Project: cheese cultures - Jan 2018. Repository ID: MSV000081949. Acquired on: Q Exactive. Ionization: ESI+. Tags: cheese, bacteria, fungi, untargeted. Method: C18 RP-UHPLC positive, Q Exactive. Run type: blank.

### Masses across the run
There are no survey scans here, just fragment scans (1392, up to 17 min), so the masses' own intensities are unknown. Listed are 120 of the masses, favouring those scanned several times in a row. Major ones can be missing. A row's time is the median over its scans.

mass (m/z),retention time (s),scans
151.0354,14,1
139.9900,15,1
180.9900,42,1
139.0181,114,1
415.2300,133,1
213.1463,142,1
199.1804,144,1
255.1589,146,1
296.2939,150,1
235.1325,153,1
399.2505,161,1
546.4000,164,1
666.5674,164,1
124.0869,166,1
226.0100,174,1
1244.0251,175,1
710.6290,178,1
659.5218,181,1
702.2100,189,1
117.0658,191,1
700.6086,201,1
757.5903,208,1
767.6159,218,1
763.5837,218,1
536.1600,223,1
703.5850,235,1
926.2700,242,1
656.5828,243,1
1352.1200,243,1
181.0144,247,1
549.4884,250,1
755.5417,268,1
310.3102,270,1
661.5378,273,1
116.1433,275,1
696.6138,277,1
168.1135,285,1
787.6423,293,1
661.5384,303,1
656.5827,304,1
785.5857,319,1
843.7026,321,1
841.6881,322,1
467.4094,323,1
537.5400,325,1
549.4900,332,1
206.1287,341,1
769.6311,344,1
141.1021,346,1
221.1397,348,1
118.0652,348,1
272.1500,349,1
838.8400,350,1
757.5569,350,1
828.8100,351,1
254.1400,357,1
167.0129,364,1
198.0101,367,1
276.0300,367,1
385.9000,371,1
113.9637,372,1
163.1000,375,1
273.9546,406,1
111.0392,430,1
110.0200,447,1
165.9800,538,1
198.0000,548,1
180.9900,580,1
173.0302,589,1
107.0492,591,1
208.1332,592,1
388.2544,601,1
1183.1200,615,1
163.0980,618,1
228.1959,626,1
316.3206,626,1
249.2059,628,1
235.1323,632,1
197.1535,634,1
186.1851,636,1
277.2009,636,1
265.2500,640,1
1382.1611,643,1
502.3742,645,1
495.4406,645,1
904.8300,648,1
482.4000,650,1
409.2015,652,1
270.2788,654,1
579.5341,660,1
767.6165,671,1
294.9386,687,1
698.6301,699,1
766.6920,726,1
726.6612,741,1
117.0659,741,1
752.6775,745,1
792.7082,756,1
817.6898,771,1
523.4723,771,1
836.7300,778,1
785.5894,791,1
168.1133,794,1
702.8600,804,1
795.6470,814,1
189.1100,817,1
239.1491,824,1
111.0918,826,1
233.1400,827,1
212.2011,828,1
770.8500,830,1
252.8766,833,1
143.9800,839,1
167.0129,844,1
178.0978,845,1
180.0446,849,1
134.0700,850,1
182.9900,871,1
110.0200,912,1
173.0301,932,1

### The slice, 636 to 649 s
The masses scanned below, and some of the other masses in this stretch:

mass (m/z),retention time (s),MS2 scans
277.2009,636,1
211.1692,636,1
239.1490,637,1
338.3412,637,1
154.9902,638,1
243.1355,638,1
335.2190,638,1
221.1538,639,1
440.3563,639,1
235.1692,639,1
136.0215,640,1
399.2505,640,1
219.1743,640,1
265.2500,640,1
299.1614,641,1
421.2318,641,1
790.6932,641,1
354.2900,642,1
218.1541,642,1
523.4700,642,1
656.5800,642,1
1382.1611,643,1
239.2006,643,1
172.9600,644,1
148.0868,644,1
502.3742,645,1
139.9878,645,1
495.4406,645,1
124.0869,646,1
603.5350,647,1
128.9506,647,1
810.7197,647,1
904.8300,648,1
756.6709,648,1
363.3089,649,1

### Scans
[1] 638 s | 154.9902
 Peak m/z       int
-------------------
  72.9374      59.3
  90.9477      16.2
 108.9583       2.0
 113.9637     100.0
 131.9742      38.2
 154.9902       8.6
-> Likely inorganic or metal-containing ion.

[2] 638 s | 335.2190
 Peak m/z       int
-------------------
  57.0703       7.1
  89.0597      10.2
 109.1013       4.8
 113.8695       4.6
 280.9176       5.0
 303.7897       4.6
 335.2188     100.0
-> Tentative composition C18H32NaO4+.
Peak assignments: 57.0703: C4H9+; 109.1013: C8H13+; 335.2188: C18H32NaO4+ (precursor)
Possible structures for C18H32O4 [M+Na]+ (probability): CCCCC(C)CC1(CC)OC1C1(CC)OC1CC(=O)OC: 0.11; 3-dodecylidene-4-hydroxy-5-methoxy-5-methyloxolan-2-one, CCCCCCCCCCCC=C1C(=O)OC(C)(OC)C1O: 0.04; not listed: 0.85

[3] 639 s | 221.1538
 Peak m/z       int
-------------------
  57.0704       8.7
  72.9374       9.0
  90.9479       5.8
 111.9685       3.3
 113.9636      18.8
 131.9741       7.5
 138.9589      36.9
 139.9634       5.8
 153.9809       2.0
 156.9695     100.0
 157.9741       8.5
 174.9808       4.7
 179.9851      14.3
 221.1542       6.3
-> Tentative composition C14H21O2+. The call may need more than this one scan. Some main peaks are unassigned, so the spectrum may be mixed.

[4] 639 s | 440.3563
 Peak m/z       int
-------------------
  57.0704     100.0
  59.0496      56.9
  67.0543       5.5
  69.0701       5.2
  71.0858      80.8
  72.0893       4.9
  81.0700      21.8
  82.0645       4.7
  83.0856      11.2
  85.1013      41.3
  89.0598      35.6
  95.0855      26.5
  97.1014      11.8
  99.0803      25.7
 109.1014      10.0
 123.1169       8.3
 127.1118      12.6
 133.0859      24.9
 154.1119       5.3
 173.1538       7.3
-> Ion C22H50NO7+, likely [M+NH4]+ of C22H46O7; structure open. A better scan would help confirm this.
Peak assignments: 57.0704: C4H9+; 59.0496: C3H7O+; 67.0543: C5H7+; 69.0701: C5H9+; 71.0858: C5H11+; 81.0700: C6H9+; 83.0856: C6H11+; 85.1013: C6H13+; 89.0598: C4H9O2+; 95.0855: C7H11+; 97.1014: C7H13+; 99.0803: C6H11O+; 109.1014: C8H13+; 123.1169: C9H15+; 127.1118: C8H15O+; 133.0859: C6H13O3+; 173.1538: C10H21O2+
Possible structures for C22H46O7 [M+NH4]+ (probability): CCCCOCC(C)OCC(C)OCC(C)OCC(C)OCC(C)OCC(C)O: 0.24; CCCCOC(C)COC(C)COC(C)COC(C)COC(C)COC(C)CO: 0.05; not listed: 0.71

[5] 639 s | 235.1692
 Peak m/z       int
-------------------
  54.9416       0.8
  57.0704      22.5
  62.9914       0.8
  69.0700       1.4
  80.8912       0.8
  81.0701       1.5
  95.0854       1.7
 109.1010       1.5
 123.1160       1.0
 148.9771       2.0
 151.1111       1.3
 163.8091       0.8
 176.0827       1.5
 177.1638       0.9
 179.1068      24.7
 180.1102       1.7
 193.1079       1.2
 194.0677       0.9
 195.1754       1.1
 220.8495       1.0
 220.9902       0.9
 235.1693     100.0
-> [M+H]+ of C15H22O2; a weak lead is 3,5-Ditert-butyl-4-hydroxybenzaldehyde, CC(C)(C)c1cc(C=O)cc(C(C)(C)C)c1O or something close to it.
Peak assignments: 57.0704: C4H9+; 69.0700: C5H9+; 81.0701: C6H9+; 95.0854: C7H11+; 109.1010: C8H13+; 123.1160: C9H15+; 151.1111: C10H15O+ (C5H8O lost); 179.1068: C11H15O2+ (C4H8 lost); 235.1693: C15H23O2+ (precursor)
Possible structures for C15H22O2 [M+H]+ (probability): 3,5-Ditert-butyl-4-hydroxybenzaldehyde, CC(C)(C)c1cc(C=O)cc(C(C)(C)C)c1O: 0.44; 3,5-Di-tert-butylsalicylaldehyde, CC(C)(C)c1cc(C=O)c(O)c(C(C)(C)C)c1: 0.06; not listed: 0.50

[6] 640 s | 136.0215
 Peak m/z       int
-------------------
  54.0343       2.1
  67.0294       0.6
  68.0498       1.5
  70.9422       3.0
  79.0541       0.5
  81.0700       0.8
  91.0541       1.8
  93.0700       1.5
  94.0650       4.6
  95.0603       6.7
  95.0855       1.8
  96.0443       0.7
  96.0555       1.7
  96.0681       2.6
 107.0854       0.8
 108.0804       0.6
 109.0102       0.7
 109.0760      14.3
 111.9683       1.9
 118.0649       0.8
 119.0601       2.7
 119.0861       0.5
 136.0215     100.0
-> Tentative composition C7H6NS+. The call may need more than this one scan.

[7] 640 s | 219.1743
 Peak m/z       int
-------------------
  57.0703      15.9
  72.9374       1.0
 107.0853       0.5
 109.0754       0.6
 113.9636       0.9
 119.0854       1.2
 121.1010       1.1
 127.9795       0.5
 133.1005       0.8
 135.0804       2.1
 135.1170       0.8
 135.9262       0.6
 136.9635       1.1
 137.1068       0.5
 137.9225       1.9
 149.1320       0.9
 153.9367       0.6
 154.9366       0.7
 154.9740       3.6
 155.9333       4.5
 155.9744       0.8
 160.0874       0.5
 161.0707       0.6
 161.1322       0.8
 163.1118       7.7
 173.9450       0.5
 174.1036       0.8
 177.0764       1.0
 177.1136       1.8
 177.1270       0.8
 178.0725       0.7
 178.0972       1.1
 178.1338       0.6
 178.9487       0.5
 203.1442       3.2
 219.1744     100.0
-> Ion C15H23O+, likely [M+H]+ of C15H22O; structure open.
Peak assignments: 57.0703: C4H9+; 119.0854: C9H11+; 121.1010: C9H13+ (C6H10O lost); 133.1005: C10H13+ (C5H10O lost); 135.0804: C9H11O+ (C6H12 lost); 135.1170: C10H15+ (C5H8O lost); 149.1320: C11H17+ (C4H6O lost); 161.1322: C12H17+ (C3H6O lost); 163.1118: C11H15O+ (C4H8 lost); 177.1270: C12H17O+ (C3H6 lost); 219.1744: C15H23O+ (precursor)
Possible structures (probability): 3,5-Di-tert-butylbenzaldehyde, CC(C)(C)c1cc(C=O)cc(C(C)(C)C)c1 as [M+H]+: 0.28; C=C1C=C(C(C)(C)C)C(=O)C(C(C)(C)C)=C1 as [M+H]+: 0.13; 3,5-Di-tert-butyl-4-hydroxybenzyl alcohol, CC(C)(C)c1cc(CO)cc(C(C)(C)C)c1O as [M+H-H2O]+: 0.03; not listed: 0.56

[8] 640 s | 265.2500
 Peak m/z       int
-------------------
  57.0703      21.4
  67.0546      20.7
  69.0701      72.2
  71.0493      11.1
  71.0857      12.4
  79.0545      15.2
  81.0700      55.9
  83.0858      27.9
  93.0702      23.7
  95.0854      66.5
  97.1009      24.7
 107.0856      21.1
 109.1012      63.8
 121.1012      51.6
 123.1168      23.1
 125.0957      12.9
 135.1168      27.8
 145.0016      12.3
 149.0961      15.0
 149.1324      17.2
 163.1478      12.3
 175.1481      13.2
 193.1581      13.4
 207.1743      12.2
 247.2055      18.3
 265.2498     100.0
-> By mass alone: 71.0857 C5H11+, 57.0703 C4H9+. No confident formula. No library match.

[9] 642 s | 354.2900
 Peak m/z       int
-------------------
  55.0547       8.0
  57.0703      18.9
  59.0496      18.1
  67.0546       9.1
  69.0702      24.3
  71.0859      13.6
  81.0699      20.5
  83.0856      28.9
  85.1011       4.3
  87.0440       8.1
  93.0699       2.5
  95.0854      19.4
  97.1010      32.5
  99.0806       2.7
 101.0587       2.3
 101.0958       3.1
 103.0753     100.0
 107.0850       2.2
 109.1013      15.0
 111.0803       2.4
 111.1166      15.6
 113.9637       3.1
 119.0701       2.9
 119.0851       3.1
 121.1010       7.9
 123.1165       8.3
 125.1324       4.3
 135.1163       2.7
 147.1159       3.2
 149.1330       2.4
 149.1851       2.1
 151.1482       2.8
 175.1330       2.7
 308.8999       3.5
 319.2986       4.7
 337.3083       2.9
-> By mass alone: 123.1165 C9H15+, 121.1010 C9H13+, 111.1166 C8H15+, 109.1013 C8H13+, 103.0753 C5H11O2+, 97.1010 C7H13+, 95.0854 C7H11+, 87.0440 C4H7O2+, 83.0856 C6H11+, 81.0699 C6H9+, 71.0859 C5H11+, 69.0702 C5H9+, 67.0546 C5H7+, 59.0496 C3H7O+, 57.0703 C4H9+, 55.0547 C4H7+. No confident formula. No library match.

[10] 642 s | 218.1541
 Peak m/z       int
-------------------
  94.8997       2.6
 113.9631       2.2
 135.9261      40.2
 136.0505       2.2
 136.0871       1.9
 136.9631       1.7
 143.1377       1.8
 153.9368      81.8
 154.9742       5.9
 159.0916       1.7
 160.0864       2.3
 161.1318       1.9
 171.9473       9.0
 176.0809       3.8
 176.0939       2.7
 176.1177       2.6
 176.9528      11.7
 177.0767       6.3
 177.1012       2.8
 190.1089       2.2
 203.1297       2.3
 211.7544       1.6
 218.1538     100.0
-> Tentative composition C14H20NO+. The call may need more than this one scan.

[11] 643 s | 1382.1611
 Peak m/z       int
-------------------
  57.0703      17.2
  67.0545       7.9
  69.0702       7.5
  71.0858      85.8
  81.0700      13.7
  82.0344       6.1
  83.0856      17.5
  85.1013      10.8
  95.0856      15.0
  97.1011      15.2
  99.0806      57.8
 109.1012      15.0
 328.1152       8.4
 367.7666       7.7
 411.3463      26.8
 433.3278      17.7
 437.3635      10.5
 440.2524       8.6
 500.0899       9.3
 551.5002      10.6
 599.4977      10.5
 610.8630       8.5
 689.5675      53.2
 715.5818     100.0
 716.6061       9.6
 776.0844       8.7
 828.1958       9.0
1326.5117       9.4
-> By mass alone: 109.1012 C8H13+, 99.0806 C6H11O+, 97.1011 C7H13+, 95.0856 C7H11+, 85.1013 C6H13+, 83.0856 C6H11+, 81.0700 C6H9+, 71.0858 C5H11+, 69.0702 C5H9+, 67.0545 C5H7+, 57.0703 C4H9+. No confident formula. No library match.

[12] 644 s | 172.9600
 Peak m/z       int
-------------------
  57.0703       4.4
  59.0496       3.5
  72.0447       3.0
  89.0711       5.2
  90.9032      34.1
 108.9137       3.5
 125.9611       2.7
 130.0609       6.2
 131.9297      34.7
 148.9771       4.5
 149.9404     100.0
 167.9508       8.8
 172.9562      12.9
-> Likely inorganic or metal-containing ion.

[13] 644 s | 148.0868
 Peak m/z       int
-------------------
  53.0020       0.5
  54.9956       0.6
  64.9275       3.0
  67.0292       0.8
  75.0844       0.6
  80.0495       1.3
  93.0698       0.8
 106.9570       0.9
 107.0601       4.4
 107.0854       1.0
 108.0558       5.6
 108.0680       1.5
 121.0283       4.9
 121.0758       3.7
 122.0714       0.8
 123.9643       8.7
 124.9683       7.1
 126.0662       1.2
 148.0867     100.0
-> Composition C8H10N3+; not identified further.

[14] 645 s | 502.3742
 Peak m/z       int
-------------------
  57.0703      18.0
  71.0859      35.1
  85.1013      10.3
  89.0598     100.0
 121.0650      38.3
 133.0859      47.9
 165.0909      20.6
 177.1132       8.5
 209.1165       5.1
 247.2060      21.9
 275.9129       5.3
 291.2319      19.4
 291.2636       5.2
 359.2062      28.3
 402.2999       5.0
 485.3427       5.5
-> Ion C27H52NO7+, likely [M+NH4]+ of C27H48O7; structure open. Class: Benzene and substituted derivatives.
Peak assignments: 57.0703: C4H9+; 71.0859: C5H11+; 85.1013: C6H13+; 121.0650: C8H9O+; 165.0909: C10H13O2+; 209.1165: C12H17O3+; 247.2060: C17H27O+; 359.2062: C18H31O7+; 402.2999: C25H40NO3+
Possible structures for C27H48O7 [M+NH4]+ (probability): CCCCCCC(C)(C)c1ccc(OCCOCCOCCOCCOCCOCCO)cc1: 0.21; CCCCCCCCCc1ccc(OCCOCCOCCOCCOCCOCCO)cc1: 0.14; not listed: 0.65

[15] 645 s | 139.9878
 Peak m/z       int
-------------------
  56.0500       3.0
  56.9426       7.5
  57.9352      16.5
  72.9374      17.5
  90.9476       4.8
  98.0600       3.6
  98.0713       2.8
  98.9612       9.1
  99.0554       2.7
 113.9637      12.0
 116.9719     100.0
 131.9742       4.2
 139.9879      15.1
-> Likely inorganic or metal-containing ion.

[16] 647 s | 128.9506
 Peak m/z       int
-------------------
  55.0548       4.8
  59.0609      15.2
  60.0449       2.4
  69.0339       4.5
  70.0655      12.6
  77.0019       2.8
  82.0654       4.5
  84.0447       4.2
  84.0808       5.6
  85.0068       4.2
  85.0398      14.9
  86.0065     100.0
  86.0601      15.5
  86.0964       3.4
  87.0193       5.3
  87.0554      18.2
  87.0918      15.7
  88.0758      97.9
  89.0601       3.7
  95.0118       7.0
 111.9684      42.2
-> No confident formula. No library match.

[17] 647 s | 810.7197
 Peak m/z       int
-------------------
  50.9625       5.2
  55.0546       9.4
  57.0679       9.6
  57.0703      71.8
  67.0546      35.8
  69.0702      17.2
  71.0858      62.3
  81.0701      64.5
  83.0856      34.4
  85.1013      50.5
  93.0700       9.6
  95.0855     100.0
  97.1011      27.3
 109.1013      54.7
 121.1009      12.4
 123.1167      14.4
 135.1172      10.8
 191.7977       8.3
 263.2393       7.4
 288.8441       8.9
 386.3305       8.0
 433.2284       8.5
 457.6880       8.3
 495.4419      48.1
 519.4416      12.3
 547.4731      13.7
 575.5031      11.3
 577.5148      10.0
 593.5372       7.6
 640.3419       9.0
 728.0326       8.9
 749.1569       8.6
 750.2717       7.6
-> Tentative composition C49H96NO7+.
Peak assignments: 55.0546: C4H7+; 57.0703: C4H9+; 67.0546: C5H7+; 69.0702: C5H9+; 71.0858: C5H11+; 81.0701: C6H9+; 83.0856: C6H11+; 85.1013: C6H13+; 93.0700: C7H9+; 95.0855: C7H11+; 97.1011: C7H13+; 109.1013: C8H13+; 121.1009: C9H13+; 123.1167: C9H15+; 135.1172: C10H15+; 495.4419: C31H59O4+

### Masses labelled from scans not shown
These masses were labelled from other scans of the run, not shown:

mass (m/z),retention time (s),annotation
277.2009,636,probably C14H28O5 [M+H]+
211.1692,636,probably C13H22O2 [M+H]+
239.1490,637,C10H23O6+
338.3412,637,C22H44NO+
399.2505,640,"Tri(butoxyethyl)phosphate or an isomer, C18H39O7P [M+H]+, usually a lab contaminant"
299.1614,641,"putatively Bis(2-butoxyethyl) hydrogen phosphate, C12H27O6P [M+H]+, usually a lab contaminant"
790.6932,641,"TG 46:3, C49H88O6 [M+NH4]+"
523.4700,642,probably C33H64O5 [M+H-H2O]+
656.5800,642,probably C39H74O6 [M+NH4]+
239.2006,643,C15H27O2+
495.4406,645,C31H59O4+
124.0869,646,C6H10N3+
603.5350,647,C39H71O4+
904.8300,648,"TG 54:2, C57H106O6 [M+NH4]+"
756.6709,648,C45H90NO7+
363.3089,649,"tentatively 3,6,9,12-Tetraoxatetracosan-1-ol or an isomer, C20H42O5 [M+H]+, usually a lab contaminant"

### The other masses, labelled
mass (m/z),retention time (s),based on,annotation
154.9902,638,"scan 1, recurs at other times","probably an inorganic or metal-containing ion (perhaps background, or a peak's tail)"
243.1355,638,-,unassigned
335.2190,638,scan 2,tentatively C18H32NaO4+
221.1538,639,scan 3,tentatively C14H21O2+ (the spectrum may be mixed)
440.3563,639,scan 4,probably C22H46O7 [M+NH4]+
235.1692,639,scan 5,"tentatively 3,5-Ditert-butyl-4-hydroxybenzaldehyde or an isomer, C15H22O2 [M+H]+, usually a lab contaminant"
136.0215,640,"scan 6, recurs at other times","tentatively C7H6NS+ (perhaps background, or a peak's tail)"
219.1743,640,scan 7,probably C15H22O [M+H]+
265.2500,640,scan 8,unassigned
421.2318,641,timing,"probably [M+Na]+ of the molecule that gives 399.2505 (Tri(butoxyethyl)phosphate or an isomer), usually a lab contaminant"
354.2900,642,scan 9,unassigned
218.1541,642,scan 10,tentatively C14H20NO+
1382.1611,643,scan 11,unassigned
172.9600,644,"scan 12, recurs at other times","probably an inorganic or metal-containing ion (perhaps background, or a peak's tail)"
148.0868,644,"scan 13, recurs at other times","probably C8H10N3+ (perhaps background, or a peak's tail)"
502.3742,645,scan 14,probably C27H48O7 [M+NH4]+
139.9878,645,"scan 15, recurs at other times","probably an inorganic or metal-containing ion (perhaps background, or a peak's tail)"
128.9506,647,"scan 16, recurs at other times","unassigned (perhaps background, or a peak's tail)"
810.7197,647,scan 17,tentatively C49H96NO7+

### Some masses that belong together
- At 640 s, 2 masses probably come from one molecule, Tri(butoxyethyl)phosphate or an isomer (C18H39O7P), usually a lab contaminant: 399.2505 [M+H]+ and 421.2318 [M+Na]+.